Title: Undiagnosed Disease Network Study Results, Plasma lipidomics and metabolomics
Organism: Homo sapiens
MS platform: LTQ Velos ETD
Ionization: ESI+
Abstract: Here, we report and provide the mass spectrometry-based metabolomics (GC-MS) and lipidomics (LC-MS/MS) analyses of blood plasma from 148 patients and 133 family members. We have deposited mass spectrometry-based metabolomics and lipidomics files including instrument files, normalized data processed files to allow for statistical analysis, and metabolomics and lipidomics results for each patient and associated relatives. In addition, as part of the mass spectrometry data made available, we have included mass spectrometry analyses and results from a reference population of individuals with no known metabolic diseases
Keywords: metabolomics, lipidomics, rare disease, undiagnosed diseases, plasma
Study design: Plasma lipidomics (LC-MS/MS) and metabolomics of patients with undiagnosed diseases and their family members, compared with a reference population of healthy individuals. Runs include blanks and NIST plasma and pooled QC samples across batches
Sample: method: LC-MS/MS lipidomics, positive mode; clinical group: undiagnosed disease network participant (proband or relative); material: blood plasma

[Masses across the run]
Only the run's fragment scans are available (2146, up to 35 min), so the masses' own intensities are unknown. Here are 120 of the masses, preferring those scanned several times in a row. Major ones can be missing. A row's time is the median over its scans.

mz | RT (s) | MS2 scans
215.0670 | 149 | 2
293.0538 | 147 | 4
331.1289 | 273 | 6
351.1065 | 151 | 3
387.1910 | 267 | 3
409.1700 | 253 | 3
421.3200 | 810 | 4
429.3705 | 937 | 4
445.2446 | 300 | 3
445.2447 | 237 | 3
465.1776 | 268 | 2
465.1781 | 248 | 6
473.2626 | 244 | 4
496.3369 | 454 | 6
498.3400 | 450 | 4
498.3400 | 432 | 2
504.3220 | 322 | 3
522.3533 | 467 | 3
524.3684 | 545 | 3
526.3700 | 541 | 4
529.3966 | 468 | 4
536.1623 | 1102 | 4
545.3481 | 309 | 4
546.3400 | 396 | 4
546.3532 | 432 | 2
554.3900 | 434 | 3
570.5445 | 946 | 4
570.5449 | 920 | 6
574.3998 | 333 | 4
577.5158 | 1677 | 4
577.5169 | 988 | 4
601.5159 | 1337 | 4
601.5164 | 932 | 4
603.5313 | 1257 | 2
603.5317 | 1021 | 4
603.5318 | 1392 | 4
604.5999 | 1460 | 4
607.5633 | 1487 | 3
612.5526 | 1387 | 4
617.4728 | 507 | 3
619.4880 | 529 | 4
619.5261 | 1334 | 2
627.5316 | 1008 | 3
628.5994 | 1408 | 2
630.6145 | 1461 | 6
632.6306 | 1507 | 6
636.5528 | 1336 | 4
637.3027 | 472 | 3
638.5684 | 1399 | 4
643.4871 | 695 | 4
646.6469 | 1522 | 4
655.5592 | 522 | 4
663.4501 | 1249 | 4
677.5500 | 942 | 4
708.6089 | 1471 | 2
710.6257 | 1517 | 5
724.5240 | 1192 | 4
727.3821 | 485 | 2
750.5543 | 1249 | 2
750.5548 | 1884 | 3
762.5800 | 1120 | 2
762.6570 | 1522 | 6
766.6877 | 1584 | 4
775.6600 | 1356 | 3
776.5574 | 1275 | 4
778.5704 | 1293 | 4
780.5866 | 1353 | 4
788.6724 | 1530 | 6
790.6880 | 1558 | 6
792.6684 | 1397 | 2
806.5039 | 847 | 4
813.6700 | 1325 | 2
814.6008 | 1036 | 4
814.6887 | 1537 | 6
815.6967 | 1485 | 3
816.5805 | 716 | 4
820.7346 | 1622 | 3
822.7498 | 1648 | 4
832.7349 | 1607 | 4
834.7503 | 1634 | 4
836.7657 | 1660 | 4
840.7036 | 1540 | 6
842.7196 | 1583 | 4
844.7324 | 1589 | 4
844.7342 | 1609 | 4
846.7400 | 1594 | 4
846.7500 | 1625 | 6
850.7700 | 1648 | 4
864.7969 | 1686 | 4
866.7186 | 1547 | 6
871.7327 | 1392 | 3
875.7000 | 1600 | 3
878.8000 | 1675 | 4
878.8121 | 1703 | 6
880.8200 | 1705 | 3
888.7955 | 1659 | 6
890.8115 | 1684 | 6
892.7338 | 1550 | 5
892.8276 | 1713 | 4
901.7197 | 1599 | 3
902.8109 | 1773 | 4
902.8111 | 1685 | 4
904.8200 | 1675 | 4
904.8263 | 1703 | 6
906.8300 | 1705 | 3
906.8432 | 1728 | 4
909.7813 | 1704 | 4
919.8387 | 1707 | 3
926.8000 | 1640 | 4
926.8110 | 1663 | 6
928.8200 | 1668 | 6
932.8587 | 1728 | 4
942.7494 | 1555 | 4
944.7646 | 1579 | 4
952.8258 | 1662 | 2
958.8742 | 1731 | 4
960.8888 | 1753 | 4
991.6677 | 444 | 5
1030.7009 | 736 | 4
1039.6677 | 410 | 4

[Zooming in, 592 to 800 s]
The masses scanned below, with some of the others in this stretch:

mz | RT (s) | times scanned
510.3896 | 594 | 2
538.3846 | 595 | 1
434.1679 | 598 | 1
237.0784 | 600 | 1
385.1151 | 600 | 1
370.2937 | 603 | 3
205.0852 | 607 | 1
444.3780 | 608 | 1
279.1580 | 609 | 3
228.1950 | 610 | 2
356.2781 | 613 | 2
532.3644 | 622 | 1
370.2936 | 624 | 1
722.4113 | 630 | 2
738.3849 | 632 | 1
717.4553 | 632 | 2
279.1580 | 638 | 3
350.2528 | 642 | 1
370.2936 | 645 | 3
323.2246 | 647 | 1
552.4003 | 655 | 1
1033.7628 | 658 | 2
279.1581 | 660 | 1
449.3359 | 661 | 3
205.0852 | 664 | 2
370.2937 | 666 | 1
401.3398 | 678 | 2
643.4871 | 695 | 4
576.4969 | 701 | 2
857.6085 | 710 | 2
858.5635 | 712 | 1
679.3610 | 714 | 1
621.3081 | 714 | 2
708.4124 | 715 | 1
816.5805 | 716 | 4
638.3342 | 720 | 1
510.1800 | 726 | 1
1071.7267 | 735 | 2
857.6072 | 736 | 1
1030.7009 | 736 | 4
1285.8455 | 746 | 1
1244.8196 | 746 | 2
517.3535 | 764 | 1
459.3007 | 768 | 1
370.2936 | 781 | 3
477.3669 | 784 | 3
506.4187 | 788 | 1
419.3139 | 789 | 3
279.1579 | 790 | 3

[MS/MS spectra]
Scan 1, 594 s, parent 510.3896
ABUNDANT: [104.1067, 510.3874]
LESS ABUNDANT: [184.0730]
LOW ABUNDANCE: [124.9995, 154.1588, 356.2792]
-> Likely the lipid LPC O-18:0 (C26H56NO6P, [M+H]+).
Peaks: m/z 104.1067 C5H14NO+; m/z 184.0730 C5H15NO4P+; m/z 510.3874 C26H57NO6P+ precursor

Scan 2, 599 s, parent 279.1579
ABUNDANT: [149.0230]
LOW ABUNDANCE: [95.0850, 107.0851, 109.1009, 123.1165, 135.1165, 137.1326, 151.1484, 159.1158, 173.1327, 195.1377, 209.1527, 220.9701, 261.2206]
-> C16H23O4+; most likely C16H22O4 as [M+H]+. No structure assigned. Class: Benzene and substituted derivatives.
Peaks: m/z 95.0850 C7H11+; m/z 109.1009 C8H13+; m/z 123.1165 C9H15+; m/z 137.1326 C10H17+; m/z 149.0230 C8H5O3+

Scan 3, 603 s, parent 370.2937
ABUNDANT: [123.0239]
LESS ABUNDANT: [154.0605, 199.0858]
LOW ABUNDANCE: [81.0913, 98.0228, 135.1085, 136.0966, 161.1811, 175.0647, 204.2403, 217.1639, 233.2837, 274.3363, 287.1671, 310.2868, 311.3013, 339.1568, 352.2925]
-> Tentative composition C21H40NO4+. This scan alone may not settle the call.

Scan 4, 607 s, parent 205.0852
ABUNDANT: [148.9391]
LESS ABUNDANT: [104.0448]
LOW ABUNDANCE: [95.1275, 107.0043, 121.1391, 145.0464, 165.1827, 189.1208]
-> Tentative composition C12H13O3+. This scan alone may not settle the call. Much of the strong signal is not assigned to this ion.

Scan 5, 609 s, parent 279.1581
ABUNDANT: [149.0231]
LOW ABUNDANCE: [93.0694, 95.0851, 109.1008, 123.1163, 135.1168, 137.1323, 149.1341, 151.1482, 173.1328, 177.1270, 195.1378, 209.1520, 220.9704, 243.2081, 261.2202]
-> C16H23O4+; most likely C16H22O4 as [M+H]+. No structure assigned. Class: Benzene and substituted derivatives.
Peaks: m/z 95.0851 C7H11+; m/z 109.1008 C8H13+; m/z 123.1163 C9H15+; m/z 137.1323 C10H17+; m/z 149.0231 C8H5O3+; m/z 151.1482 C11H19+

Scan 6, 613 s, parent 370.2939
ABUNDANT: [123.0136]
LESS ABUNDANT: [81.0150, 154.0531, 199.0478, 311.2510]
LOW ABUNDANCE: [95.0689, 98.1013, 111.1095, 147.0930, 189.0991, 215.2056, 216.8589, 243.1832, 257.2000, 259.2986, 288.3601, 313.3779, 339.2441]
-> Tentative composition C21H40NO4+. This scan alone may not settle the call. Much of the strong signal is not assigned to this ion.

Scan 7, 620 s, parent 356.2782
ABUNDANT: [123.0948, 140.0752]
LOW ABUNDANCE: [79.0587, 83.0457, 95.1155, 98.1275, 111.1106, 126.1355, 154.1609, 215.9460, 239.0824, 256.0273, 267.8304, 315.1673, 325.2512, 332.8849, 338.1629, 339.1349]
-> Tentative composition C20H38NO4+. This scan alone may not settle the call. Much of the strong signal is not assigned to this ion.

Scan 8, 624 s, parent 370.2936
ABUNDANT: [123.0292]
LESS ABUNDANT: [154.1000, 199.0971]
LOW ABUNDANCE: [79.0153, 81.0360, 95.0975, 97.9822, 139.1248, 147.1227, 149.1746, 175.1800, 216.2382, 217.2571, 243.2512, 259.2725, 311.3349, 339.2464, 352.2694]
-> Tentative composition C21H40NO4+. This scan alone may not settle the call.

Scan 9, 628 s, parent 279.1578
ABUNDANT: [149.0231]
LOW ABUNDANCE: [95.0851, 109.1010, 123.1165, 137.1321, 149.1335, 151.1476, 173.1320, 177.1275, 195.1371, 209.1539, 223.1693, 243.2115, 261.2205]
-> C16H23O4+; most likely C16H22O4 as [M+H]+. No structure assigned. Class: Benzene and substituted derivatives.
Peaks: m/z 95.0851 C7H11+; m/z 109.1010 C8H13+; m/z 123.1165 C9H15+; m/z 137.1321 C10H17+; m/z 149.0231 C8H5O3+; m/z 151.1476 C11H19+

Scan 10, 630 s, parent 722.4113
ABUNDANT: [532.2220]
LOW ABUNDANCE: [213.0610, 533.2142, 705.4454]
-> [M+Na]+ of C42H57N3O6; best candidate, uncertain: Antioxidant TH-1790, Cc1cc(C(C)(C)C)c(O)c(C)c1Cn1c(=O)n(Cc2c(C)cc(C(C)(C)C)c(O)c2C)c(=O)n(Cc2c(C)cc(C(C)(C)C)c(O)c2C)c1=O. Class: Benzene and substituted derivatives. This scan alone may not settle the call.
Candidates for C42H57N3O6 [M+Na]+, with the chance of each: Antioxidant TH-1790, Cc1cc(C(C)(C)C)c(O)c(C)c1Cn1c(=O)n(Cc2c(C)cc(C(C)(C)C)c(O)c2C)c(=O)n(Cc2c(C)cc(C(C)(C)C)c(O)c2C)c1=O 0.53; CCc1cc(Cn2c(=O)n(Cc3cc(CC)c(O)c(C(C)(C)C)c3)c(=O)n(Cc3cc(CC)c(O)c(C(C)(C)C)c3)c2=O)cc(C(C)(C)C)c1O 0.03; CC(C)c1cc(Cn2c(=O)n(Cc3cc(C(C)C)c(O)c(C(C)C)c3)c(=O)n(Cc3cc(C(C)C)c(O)c(C(C)C)c3)c2=O)cc(C(C)C)c1O 0.03; something else 0.41

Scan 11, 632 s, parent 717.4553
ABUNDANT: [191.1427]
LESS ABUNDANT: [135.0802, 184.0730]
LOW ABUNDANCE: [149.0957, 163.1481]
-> Appears at about the same time as scan 10, and the two masses fit one molecule, C42H57N3O6, as [M+Na]+ there and [M+NH4]+ here. Without that clue: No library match. Tentative formulas, best first: C33H71N2O10P2+, score 0.12. By mass alone: 149.0957 C10H13O+, 135.0802 C9H11O+.

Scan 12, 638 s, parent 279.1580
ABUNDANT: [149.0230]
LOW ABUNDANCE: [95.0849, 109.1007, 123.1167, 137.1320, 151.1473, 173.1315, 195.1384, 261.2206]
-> Tentatively Dibutyl phthalate, CCCCOC(=O)c1ccccc1C(=O)OCCCC or a related isomer (C16H22O4, [M+H]+). Class: Benzene and substituted derivatives.
Peaks: m/z 95.0849 C7H11+; m/z 109.1007 C8H13+; m/z 123.1167 C9H15+; m/z 137.1320 C10H17+; m/z 149.0230 C8H5O3+

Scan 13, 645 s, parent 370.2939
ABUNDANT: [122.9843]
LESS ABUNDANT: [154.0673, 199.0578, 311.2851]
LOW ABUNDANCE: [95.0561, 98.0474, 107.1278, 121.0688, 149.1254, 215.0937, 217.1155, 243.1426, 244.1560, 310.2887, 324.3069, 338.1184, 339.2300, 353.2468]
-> Tentative composition C21H40NO4+. This scan alone may not settle the call. Much of the strong signal is not assigned to this ion.

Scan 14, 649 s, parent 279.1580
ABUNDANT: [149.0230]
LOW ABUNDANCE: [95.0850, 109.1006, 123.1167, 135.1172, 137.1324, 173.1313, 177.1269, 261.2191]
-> Tentatively Dibutyl phthalate, CCCCOC(=O)c1ccccc1C(=O)OCCCC or a related isomer (C16H22O4, [M+H]+). Class: Benzene and substituted derivatives.
Peaks: m/z 95.0850 C7H11+; m/z 109.1006 C8H13+; m/z 123.1167 C9H15+; m/z 149.0230 C8H5O3+

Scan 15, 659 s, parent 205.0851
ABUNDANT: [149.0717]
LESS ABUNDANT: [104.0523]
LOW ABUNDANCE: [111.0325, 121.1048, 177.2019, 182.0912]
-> Tentative composition C12H13O3+. This scan alone may not settle the call. Much of the strong signal is not assigned to this ion.

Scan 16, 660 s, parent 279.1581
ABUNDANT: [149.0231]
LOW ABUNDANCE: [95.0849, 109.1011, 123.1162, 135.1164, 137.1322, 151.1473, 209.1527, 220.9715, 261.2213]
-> Tentatively Dibutyl phthalate, CCCCOC(=O)c1ccccc1C(=O)OCCCC or a related isomer (C16H22O4, [M+H]+). Class: Benzene and substituted derivatives.
Peaks: m/z 95.0849 C7H11+; m/z 109.1011 C8H13+; m/z 123.1162 C9H15+; m/z 137.1322 C10H17+; m/z 149.0231 C8H5O3+; m/z 209.1527 C13H21O2+ (C3H2O2 lost)

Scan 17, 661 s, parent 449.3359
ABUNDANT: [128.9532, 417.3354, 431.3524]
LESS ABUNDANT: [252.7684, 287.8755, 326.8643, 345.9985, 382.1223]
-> Tentative composition C26H45N2O4+. This scan alone may not settle the call.

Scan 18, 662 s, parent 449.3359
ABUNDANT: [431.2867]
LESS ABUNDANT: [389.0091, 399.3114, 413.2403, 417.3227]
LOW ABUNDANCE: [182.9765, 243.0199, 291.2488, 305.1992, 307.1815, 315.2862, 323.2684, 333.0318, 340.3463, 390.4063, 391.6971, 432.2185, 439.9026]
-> Tentative composition C26H45N2O4+. This scan alone may not settle the call. Much of the strong signal is not assigned to this ion.

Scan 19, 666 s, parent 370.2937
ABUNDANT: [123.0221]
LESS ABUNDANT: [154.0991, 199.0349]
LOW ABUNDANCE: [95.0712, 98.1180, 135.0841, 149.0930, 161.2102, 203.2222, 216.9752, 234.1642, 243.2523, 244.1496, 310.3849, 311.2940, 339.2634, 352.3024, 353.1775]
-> Tentative composition C21H40NO4+.

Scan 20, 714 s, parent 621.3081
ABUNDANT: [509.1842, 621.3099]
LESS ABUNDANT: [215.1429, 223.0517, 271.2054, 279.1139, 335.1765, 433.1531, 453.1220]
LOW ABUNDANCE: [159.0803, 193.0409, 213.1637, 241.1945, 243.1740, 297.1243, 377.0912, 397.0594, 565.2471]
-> C33H51O7P2+; most likely C33H50O7P2 as [M+H]+. No structure assigned. Class: Benzene and substituted derivatives.
Peaks: m/z 159.0803 C11H11O+; m/z 213.1637 C16H21+; m/z 215.1429 C15H19O+; m/z 223.0517 C11H12O3P+; m/z 243.1740 C17H23O+; m/z 271.2054 C19H27O+; m/z 279.1139 C15H20O3P+; m/z 297.1243 C15H22O4P+; m/z 335.1765 C19H28O3P+; m/z 377.0912 C15H23O7P2+; m/z 397.0594 C17H19O7P2+; m/z 433.1531 C19H31O7P2+; m/z 453.1220 C21H27O7P2+; m/z 509.1842 C25H35O7P2+; m/z 565.2471 C29H43O7P2+ (C4H8 lost); m/z 621.3099 C33H51O7P2+ precursor

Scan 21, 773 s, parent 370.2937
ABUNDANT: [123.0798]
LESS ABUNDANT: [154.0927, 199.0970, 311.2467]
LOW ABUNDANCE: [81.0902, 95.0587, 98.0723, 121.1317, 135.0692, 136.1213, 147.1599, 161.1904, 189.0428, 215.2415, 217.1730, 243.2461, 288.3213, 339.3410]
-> Ion formula C21H40NO4+; adduct and structure open.
Peaks: m/z 123.0798 C8H11O+

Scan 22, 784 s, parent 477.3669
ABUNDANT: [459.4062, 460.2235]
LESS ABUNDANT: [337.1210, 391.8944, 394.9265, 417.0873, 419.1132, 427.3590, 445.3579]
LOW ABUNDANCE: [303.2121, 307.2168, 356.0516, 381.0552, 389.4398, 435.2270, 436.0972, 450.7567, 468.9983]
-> Tentative composition C28H49N2O4+. This scan alone may not settle the call. Much of the strong signal is not assigned to this ion.

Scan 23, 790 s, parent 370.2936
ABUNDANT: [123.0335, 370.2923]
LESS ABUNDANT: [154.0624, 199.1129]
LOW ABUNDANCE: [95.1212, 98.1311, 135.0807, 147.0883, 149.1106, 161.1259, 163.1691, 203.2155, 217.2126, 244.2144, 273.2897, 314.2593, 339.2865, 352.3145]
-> Tentative composition C21H40NO4+. This scan alone may not settle the call.

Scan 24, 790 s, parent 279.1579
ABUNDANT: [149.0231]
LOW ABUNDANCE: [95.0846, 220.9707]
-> C16H23O4+; most likely C16H22O4 as [M+H]+. No structure assigned. Class: Benzene and substituted derivatives.
Peaks: m/z 149.0231 C8H5O3+

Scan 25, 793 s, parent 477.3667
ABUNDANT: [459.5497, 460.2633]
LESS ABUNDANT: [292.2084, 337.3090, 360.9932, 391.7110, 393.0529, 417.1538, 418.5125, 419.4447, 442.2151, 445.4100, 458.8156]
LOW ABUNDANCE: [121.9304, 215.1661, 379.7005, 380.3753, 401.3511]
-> Tentative composition C28H49N2O4+. This scan alone may not settle the call. Much of the strong signal is not assigned to this ion.

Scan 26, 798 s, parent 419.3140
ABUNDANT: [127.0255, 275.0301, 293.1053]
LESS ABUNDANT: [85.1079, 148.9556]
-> Tentative composition C26H43O4+. This scan alone may not settle the call. Much of the strong signal is not assigned to this ion.

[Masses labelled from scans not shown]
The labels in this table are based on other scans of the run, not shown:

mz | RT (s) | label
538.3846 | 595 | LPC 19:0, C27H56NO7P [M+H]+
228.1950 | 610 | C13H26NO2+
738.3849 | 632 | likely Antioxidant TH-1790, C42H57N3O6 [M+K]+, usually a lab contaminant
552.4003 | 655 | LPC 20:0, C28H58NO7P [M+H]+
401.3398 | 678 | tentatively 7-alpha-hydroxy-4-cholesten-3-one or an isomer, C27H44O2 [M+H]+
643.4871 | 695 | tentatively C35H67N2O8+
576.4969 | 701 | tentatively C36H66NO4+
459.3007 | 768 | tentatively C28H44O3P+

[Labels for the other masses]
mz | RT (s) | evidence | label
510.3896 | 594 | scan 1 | likely LPC O-18:0, C26H56NO6P [M+H]+
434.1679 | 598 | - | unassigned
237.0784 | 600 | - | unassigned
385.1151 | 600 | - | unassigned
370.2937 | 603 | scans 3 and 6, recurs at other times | tentatively C21H40NO4+ (perhaps background, or a peak's tail)
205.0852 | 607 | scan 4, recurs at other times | tentatively C12H13O3+ (the spectrum may be mixed) (perhaps background, or a peak's tail)
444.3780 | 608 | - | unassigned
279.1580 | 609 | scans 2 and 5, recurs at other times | probably C16H22O4 [M+H]+ (perhaps background, or a peak's tail)
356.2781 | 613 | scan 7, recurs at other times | tentatively C20H38NO4+ (the spectrum may be mixed) (perhaps background, or a peak's tail)
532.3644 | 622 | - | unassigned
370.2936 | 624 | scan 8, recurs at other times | tentatively C21H40NO4+ (perhaps background, or a peak's tail)
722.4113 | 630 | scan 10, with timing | probably [M+Na]+ of the molecule that gives 738.3849 (likely Antioxidant TH-1790), usually a lab contaminant
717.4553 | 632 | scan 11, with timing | probably [M+NH4]+ of the molecule that gives 738.3849 (likely Antioxidant TH-1790), usually a lab contaminant
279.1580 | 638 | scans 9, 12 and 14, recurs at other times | tentatively Dibutyl phthalate or an isomer, C16H22O4 [M+H]+, usually a lab contaminant (perhaps background, or a peak's tail)
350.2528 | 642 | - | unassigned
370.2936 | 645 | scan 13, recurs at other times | tentatively C21H40NO4+ (the spectrum may be mixed) (perhaps background, or a peak's tail)
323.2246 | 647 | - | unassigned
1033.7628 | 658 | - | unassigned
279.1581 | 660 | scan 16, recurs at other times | tentatively Dibutyl phthalate or an isomer, C16H22O4 [M+H]+, usually a lab contaminant (perhaps background, or a peak's tail)
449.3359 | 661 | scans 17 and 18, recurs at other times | tentatively C26H45N2O4+ (perhaps background, or a peak's tail)
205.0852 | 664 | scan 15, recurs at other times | tentatively C12H13O3+ (the spectrum may be mixed) (perhaps background, or a peak's tail)
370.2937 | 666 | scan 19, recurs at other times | tentatively C21H40NO4+ (perhaps background, or a peak's tail)
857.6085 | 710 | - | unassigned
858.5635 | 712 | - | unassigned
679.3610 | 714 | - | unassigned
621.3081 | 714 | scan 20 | probably C33H50O7P2 [M+H]+
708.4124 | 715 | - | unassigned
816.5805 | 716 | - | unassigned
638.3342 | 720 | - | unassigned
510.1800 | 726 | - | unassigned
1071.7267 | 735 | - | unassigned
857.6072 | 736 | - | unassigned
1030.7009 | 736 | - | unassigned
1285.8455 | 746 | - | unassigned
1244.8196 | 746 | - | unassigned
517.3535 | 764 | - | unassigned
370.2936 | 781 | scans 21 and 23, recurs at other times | C21H40NO4+ (perhaps background, or a peak's tail)
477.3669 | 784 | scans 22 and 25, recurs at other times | tentatively C28H49N2O4+ (the spectrum may be mixed) (perhaps background, or a peak's tail)
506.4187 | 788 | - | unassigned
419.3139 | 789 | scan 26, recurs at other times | tentatively C26H43O4+ (the spectrum may be mixed) (perhaps background, or a peak's tail)
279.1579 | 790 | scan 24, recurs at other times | probably C16H22O4 [M+H]+ (perhaps background, or a peak's tail)

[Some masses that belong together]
- At 632 s, 3 masses probably come from one molecule, likely Antioxidant TH-1790 (C42H57N3O6), usually a lab contaminant: 738.3849 [M+K]+, 722.4113 [M+Na]+ and 717.4553 [M+NH4]+.